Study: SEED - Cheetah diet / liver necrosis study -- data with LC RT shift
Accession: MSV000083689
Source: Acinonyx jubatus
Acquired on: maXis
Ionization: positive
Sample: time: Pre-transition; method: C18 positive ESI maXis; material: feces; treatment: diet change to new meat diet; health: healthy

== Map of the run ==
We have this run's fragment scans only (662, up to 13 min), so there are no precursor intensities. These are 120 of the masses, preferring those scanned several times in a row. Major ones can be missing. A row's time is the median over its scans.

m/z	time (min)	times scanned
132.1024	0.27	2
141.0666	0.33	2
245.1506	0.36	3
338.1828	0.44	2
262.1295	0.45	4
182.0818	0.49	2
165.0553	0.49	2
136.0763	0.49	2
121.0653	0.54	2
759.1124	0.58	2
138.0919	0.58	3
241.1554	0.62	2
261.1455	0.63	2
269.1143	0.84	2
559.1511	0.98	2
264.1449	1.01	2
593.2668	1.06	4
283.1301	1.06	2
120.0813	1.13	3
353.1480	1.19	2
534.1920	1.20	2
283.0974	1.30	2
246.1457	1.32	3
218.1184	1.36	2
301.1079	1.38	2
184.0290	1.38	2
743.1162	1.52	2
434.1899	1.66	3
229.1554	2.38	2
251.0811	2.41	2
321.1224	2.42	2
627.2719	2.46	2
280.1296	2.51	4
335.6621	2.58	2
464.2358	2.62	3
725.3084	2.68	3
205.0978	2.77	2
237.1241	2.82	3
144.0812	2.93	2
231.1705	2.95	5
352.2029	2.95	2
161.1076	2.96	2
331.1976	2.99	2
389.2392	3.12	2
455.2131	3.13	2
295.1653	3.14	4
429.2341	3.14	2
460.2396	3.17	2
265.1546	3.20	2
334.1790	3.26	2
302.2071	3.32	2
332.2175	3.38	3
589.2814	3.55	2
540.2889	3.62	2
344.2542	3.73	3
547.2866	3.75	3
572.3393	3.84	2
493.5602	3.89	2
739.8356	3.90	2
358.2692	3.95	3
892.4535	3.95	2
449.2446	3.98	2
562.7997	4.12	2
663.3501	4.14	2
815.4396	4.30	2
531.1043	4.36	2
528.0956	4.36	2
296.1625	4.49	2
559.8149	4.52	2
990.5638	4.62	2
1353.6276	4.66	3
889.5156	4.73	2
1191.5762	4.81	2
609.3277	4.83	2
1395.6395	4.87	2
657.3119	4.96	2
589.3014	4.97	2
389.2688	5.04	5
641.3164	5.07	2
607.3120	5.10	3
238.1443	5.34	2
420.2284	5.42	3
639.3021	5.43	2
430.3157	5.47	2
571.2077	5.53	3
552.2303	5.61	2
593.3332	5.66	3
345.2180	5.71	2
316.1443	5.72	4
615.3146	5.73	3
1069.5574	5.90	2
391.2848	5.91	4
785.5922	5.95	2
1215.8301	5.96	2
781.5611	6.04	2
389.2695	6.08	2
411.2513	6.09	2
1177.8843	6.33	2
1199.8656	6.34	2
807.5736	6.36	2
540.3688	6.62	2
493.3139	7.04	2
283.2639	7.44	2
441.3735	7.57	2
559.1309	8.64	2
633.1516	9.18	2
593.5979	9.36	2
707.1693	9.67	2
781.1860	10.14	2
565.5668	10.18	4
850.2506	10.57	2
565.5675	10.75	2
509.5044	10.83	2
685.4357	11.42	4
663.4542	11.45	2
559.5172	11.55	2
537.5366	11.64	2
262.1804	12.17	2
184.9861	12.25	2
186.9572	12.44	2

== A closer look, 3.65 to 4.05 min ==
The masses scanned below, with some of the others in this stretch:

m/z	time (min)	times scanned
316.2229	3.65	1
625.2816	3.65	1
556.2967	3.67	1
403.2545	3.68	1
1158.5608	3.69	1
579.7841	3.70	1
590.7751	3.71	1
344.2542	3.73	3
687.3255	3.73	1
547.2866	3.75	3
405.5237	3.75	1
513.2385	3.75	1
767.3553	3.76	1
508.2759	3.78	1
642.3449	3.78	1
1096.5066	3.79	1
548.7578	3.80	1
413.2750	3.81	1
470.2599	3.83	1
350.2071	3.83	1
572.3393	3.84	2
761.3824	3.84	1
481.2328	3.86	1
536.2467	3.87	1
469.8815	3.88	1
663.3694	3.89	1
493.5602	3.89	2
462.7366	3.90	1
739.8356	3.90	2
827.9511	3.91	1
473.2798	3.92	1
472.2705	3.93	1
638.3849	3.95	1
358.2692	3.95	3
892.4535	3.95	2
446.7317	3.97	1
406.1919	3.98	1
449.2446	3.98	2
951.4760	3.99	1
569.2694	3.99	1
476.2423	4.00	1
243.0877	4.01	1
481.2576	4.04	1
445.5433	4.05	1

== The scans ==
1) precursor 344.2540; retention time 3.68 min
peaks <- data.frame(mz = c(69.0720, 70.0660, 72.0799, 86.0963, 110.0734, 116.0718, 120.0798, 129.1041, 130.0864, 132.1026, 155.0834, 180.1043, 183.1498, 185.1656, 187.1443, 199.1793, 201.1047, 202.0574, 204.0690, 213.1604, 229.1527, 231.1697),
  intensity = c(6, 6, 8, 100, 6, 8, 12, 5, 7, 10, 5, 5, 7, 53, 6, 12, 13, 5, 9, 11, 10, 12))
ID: Tentative composition C17H34N3O4+. (p = 0.65).
Chance of each structure for C17H33N3O4 [M+H]+:
  0.05 Leu-Val-Ile, CCC(C)C(NC(=O)C(NC(=O)C(N)CC(C)C)C(C)C)C(=O)O
  0.04 Leu-Ile-Val, CCC(C)C(NC(=O)C(N)CC(C)C)C(=O)NC(C(=O)O)C(C)C
  0.04 Ile-Ile-Val, CCC(C)C(N)C(=O)NC(C(=O)NC(C(=O)O)C(C)C)C(C)CC
  0.03 Leu-Val-Leu, CC(C)CC(N)C(=O)NC(C(=O)NC(CC(C)C)C(=O)O)C(C)C
  0.84 not listed

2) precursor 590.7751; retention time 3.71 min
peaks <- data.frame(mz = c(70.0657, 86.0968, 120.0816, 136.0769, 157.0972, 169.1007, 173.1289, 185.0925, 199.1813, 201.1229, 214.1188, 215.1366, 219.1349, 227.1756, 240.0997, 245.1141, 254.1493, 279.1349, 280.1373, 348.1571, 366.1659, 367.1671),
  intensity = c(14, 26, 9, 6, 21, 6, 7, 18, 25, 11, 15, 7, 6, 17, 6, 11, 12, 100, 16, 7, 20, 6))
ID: By mass alone: 136.0769 C8H10NO+, 120.0816 C8H10N+, 86.0968 C5H12N+, 70.0657 C4H8N+.

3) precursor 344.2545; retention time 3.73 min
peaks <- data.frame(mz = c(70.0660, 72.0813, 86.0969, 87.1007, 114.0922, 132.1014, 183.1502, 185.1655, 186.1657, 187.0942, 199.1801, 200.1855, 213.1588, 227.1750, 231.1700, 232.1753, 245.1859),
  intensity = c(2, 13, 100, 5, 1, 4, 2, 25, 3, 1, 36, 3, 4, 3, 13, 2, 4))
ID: Tentatively Val-Leu-Ile, CCC(C)C(NC(=O)C(CC(C)C)NC(=O)C(N)C(C)C)C(=O)O or a related isomer (C17H33N3O4, [M+H]+). (p = 0.51)

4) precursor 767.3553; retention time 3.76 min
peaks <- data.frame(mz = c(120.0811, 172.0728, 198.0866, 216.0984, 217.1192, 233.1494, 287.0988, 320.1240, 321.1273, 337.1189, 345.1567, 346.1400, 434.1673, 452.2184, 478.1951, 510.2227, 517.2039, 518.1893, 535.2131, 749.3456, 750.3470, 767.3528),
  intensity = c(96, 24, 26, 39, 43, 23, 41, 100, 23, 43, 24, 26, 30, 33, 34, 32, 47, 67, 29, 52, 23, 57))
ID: Precursor loses H2O to 749.3456. By mass alone: 120.0811 C8H10N+.

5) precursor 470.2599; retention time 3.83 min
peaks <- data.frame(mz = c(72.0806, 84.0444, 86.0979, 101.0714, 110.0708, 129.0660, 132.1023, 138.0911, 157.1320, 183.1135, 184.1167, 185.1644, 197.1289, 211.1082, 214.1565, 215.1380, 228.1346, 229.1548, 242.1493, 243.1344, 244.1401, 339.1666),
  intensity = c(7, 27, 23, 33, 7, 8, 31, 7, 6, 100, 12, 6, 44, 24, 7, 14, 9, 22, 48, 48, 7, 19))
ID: C21H36N5O7+; most likely C21H35N5O7 as [M+H]+. No structure assigned. (p = 0.85).
Chance of each structure for C21H35N5O7 [M+H]+:
  0.08 CC(C)CC(NC(=O)C(CCC(N)=O)NC(=O)C(NC(=O)C1CCC(=O)N1)C(C)C)C(=O)O (in silico)
  0.07 CCC(C)C(NC(=O)C(CCC(N)=O)NC(=O)C(NC(=O)C1CCC(=O)N1)C(C)C)C(=O)O (in silico)
  0.85 not listed

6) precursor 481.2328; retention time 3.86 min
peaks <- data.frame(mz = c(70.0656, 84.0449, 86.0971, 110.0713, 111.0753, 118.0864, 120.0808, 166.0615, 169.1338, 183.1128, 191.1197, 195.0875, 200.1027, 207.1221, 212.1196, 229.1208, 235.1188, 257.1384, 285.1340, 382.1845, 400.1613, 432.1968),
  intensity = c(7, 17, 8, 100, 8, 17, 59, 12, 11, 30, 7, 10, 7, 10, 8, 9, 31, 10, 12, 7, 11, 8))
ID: By mass alone: 120.0808 C8H10N+, 118.0864 C5H12NO2+, 110.0713 C5H8N3+, 86.0971 C5H12N+, 84.0449 C4H6NO+.

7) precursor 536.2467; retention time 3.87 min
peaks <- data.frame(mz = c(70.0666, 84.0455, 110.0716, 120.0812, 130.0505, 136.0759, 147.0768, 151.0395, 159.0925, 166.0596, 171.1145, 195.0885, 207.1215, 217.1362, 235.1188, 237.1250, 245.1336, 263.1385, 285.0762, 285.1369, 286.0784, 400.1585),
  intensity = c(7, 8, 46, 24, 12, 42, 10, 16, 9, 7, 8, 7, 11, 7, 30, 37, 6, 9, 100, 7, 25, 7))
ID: By mass alone: 147.0768 C5H11N2O3+, 130.0505 C5H8NO3+, 120.0812 C8H10N+, 84.0455 C4H6NO+.

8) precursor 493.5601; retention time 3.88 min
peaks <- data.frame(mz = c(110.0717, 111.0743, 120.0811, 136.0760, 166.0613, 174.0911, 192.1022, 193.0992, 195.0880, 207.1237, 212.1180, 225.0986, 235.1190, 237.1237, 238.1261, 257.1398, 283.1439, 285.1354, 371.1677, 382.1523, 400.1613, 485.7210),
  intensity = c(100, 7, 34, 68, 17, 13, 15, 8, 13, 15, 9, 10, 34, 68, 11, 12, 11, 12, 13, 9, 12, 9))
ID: By mass alone: 120.0811 C8H10N+.

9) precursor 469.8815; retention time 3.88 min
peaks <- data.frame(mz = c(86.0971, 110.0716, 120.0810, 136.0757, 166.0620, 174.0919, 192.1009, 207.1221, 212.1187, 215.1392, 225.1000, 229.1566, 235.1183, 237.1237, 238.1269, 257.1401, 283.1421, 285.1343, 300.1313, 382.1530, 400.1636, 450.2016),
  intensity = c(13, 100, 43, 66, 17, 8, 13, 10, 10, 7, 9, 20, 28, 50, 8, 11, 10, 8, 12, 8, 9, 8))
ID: By mass alone: 120.0810 C8H10N+, 86.0971 C5H12N+.

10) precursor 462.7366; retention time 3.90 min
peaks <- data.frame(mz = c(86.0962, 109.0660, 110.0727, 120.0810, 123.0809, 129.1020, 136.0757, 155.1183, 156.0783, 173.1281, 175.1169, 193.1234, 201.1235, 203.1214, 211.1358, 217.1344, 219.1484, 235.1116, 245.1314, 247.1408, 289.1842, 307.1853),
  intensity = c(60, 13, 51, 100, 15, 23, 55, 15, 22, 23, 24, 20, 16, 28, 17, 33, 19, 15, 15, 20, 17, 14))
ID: By mass alone: 120.0810 C8H10N+, 109.0660 C7H9O+, 86.0962 C5H12N+.

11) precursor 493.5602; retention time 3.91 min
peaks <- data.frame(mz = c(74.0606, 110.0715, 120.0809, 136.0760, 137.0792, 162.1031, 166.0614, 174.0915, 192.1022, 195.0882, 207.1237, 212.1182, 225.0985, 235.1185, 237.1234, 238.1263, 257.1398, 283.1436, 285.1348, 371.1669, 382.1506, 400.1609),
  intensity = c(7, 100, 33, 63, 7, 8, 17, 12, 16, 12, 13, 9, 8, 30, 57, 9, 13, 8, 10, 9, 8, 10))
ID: By mass alone: 120.0809 C8H10N+, 74.0606 C3H8NO+.

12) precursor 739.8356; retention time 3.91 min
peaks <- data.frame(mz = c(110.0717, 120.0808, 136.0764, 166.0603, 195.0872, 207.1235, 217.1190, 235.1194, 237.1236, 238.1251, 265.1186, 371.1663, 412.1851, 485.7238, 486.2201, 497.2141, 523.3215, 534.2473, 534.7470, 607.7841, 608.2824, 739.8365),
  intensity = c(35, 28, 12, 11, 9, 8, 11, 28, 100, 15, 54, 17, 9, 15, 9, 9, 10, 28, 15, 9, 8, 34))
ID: By mass alone: 120.0808 C8H10N+.

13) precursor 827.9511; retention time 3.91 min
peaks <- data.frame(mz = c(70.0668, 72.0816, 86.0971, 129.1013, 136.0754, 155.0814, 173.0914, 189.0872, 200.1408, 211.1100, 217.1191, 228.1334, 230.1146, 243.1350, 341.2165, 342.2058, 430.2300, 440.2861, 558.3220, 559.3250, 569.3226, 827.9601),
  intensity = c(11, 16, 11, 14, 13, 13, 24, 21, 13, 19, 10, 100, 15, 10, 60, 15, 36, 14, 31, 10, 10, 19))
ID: By mass alone: 86.0971 C5H12N+, 72.0816 C4H10N+.

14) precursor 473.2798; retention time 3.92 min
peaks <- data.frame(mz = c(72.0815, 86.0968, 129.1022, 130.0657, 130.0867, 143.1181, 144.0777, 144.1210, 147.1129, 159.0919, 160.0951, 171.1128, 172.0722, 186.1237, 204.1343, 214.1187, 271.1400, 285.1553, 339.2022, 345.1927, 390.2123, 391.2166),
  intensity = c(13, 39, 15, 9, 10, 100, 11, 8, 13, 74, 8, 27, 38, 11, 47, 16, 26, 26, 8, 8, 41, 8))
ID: By mass alone: 159.0919 C10H11N2+, 147.1129 C6H15N2O2+, 130.0657 C9H8N+, 86.0968 C5H12N+, 72.0815 C4H10N+.

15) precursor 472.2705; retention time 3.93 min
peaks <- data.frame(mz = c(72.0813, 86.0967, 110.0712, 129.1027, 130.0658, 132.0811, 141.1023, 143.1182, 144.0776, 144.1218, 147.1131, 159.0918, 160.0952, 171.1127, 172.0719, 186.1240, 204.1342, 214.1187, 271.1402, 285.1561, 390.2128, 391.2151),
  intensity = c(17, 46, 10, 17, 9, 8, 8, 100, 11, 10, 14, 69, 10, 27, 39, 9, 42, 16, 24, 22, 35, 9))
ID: By mass alone: 159.0918 C10H11N2+, 147.1131 C6H15N2O2+, 110.0712 C5H8N3+, 86.0967 C5H12N+, 72.0813 C4H10N+.

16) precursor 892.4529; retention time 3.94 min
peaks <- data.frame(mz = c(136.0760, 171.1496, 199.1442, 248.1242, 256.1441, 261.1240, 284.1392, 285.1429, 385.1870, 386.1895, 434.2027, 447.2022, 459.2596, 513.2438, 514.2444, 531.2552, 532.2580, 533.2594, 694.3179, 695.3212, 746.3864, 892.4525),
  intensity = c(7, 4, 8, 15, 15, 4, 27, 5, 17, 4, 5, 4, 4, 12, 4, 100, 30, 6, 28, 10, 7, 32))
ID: Likely CC(C)C(N)C(=O)NC(C(=O)NC(Cc1ccc(O)cc1)C(=O)N1CCCC1C(=O)NC(Cc1c[nH]c2ccccc12)C(=O)NC(C(=O)NC(CCC(N)=O)C(=O)O)C(C)O)C(C)C or a close isomer (C44H61N9O11, [M+H]+). (p = 0.77)

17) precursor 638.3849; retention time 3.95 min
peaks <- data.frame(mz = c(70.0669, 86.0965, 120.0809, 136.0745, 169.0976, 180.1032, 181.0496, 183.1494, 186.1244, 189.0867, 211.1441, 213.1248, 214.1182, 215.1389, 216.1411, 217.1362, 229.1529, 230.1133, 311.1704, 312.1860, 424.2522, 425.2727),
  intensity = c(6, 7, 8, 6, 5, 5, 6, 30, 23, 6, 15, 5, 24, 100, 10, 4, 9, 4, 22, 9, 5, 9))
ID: C30H52N7O8+; most likely C30H51N7O8 as [M+H]+. No structure assigned. (p = 0.88) Likely class: Polypeptides.

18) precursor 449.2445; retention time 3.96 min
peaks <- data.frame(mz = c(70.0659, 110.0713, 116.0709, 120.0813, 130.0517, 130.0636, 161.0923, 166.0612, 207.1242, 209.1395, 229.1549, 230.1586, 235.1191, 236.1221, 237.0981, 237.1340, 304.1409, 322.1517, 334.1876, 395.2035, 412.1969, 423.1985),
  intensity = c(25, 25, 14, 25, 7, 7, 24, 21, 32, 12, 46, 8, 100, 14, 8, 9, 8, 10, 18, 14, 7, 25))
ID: Probably not a sample metabolite as such: magnesium adduct ion, MgC17H37N4O8+. (p = 0.81)

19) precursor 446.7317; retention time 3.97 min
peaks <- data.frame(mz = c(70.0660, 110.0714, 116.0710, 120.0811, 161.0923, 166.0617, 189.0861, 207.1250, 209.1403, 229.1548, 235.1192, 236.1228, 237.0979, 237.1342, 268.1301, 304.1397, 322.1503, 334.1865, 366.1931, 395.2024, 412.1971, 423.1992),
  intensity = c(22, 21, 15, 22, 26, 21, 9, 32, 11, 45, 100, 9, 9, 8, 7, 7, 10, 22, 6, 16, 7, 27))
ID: By mass alone: 161.0923 C6H13N2O3+, 120.0811 C8H10N+, 116.0710 C5H10NO2+, 70.0660 C4H8N+.

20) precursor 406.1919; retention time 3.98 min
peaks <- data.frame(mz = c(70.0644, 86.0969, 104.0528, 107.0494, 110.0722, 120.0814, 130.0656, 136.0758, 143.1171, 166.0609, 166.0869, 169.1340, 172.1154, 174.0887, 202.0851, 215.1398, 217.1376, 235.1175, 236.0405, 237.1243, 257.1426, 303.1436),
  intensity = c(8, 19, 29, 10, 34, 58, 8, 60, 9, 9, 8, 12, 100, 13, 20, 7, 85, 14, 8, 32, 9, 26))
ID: By mass alone: 130.0656 C9H8N+, 120.0814 C8H10N+, 86.0969 C5H12N+, 70.0644 C4H8N+.

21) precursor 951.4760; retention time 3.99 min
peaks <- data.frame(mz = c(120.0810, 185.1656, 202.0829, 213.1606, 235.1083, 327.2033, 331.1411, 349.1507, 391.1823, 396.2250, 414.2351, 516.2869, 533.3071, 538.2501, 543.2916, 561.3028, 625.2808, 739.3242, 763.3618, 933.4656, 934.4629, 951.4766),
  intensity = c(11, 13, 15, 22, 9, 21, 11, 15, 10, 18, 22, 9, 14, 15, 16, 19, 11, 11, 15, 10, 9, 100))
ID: Precursor loses H2O to 933.4656. Tentative composition C42H67N10O15+. (p = 0.65)

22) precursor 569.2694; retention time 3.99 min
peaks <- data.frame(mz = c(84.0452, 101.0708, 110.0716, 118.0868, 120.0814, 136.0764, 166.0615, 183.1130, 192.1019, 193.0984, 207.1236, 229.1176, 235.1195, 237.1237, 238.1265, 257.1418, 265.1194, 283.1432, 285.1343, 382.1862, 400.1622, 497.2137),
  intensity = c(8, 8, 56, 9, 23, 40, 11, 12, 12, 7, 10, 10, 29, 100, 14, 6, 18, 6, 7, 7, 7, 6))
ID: By mass alone: 120.0814 C8H10N+, 118.0868 C5H12NO2+, 101.0708 C4H9N2O+, 84.0452 C4H6NO+.

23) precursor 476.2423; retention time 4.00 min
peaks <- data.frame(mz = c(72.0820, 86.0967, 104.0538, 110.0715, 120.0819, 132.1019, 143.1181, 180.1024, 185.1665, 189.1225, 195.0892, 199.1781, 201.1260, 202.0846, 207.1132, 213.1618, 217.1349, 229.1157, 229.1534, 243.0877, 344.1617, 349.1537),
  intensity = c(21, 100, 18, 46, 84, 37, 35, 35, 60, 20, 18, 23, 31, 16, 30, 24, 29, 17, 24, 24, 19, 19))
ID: By mass alone: 120.0819 C8H10N+, 86.0967 C5H12N+, 72.0820 C4H10N+.

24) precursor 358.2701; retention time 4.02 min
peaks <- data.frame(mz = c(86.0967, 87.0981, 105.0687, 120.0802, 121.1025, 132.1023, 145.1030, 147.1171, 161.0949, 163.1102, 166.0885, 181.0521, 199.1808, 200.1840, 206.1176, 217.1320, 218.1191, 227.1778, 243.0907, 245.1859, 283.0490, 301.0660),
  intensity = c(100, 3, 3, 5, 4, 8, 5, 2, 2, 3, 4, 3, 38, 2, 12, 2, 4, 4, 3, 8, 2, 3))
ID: C18H36N3O4+; most likely C18H35N3O4 as [M+H]+. No structure assigned. (p = 0.93).
Chance of each structure for C18H35N3O4 [M+H]+:
  0.15 Leu-leu-leu, CC(C)CC(N)C(=O)NC(CC(C)C)C(=O)NC(CC(C)C)C(=O)O
  0.04 Ile-Ile-Ile, CCC(C)C(N)C(=O)NC(C(=O)NC(C(=O)O)C(C)CC)C(C)CC
  0.81 not listed

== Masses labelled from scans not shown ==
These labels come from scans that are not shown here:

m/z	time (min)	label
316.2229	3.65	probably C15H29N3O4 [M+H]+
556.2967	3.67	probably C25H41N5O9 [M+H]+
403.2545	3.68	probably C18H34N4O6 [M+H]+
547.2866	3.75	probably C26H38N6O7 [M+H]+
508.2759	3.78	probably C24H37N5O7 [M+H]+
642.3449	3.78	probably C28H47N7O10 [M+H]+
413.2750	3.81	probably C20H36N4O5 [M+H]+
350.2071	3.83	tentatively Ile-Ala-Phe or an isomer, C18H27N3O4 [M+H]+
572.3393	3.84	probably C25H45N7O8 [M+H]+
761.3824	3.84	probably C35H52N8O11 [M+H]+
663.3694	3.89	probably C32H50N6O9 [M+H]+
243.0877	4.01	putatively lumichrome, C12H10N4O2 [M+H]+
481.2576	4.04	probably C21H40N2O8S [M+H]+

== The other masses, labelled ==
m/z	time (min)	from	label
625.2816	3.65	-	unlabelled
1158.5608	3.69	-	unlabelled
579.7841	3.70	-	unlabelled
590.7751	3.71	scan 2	unlabelled
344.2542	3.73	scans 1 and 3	tentatively Val-Leu-Ile or an isomer, C17H33N3O4 [M+H]+
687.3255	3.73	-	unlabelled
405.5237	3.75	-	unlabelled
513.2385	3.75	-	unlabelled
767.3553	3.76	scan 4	unlabelled
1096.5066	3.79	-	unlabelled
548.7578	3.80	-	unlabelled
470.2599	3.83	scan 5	probably C21H35N5O7 [M+H]+
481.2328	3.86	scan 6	unlabelled
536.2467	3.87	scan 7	unlabelled
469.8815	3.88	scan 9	unlabelled
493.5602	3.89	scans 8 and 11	unlabelled
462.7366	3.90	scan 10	unlabelled
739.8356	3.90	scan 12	unlabelled
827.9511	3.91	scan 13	unlabelled
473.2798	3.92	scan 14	unlabelled
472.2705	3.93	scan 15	unlabelled
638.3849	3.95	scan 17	probably C30H51N7O8 [M+H]+
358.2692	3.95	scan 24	probably C18H35N3O4 [M+H]+
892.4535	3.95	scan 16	likely CC(C)C(N)C(=O)NC(C(=O)NC(Cc1ccc(O)cc1)C(=O)N1CCCC1C(=O)NC(Cc1c[nH]c2ccccc12)C(=O)NC(C(=O)NC(CCC(N)=O)C(=O)O)C(C)O)C(C)C or an isomer, C44H61N9O11 [M+H]+
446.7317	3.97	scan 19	unlabelled
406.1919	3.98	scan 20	unlabelled
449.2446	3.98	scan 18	probably a magnesium adduct ion
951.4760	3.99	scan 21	tentatively C42H67N10O15+
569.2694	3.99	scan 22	unlabelled
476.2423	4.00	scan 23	unlabelled
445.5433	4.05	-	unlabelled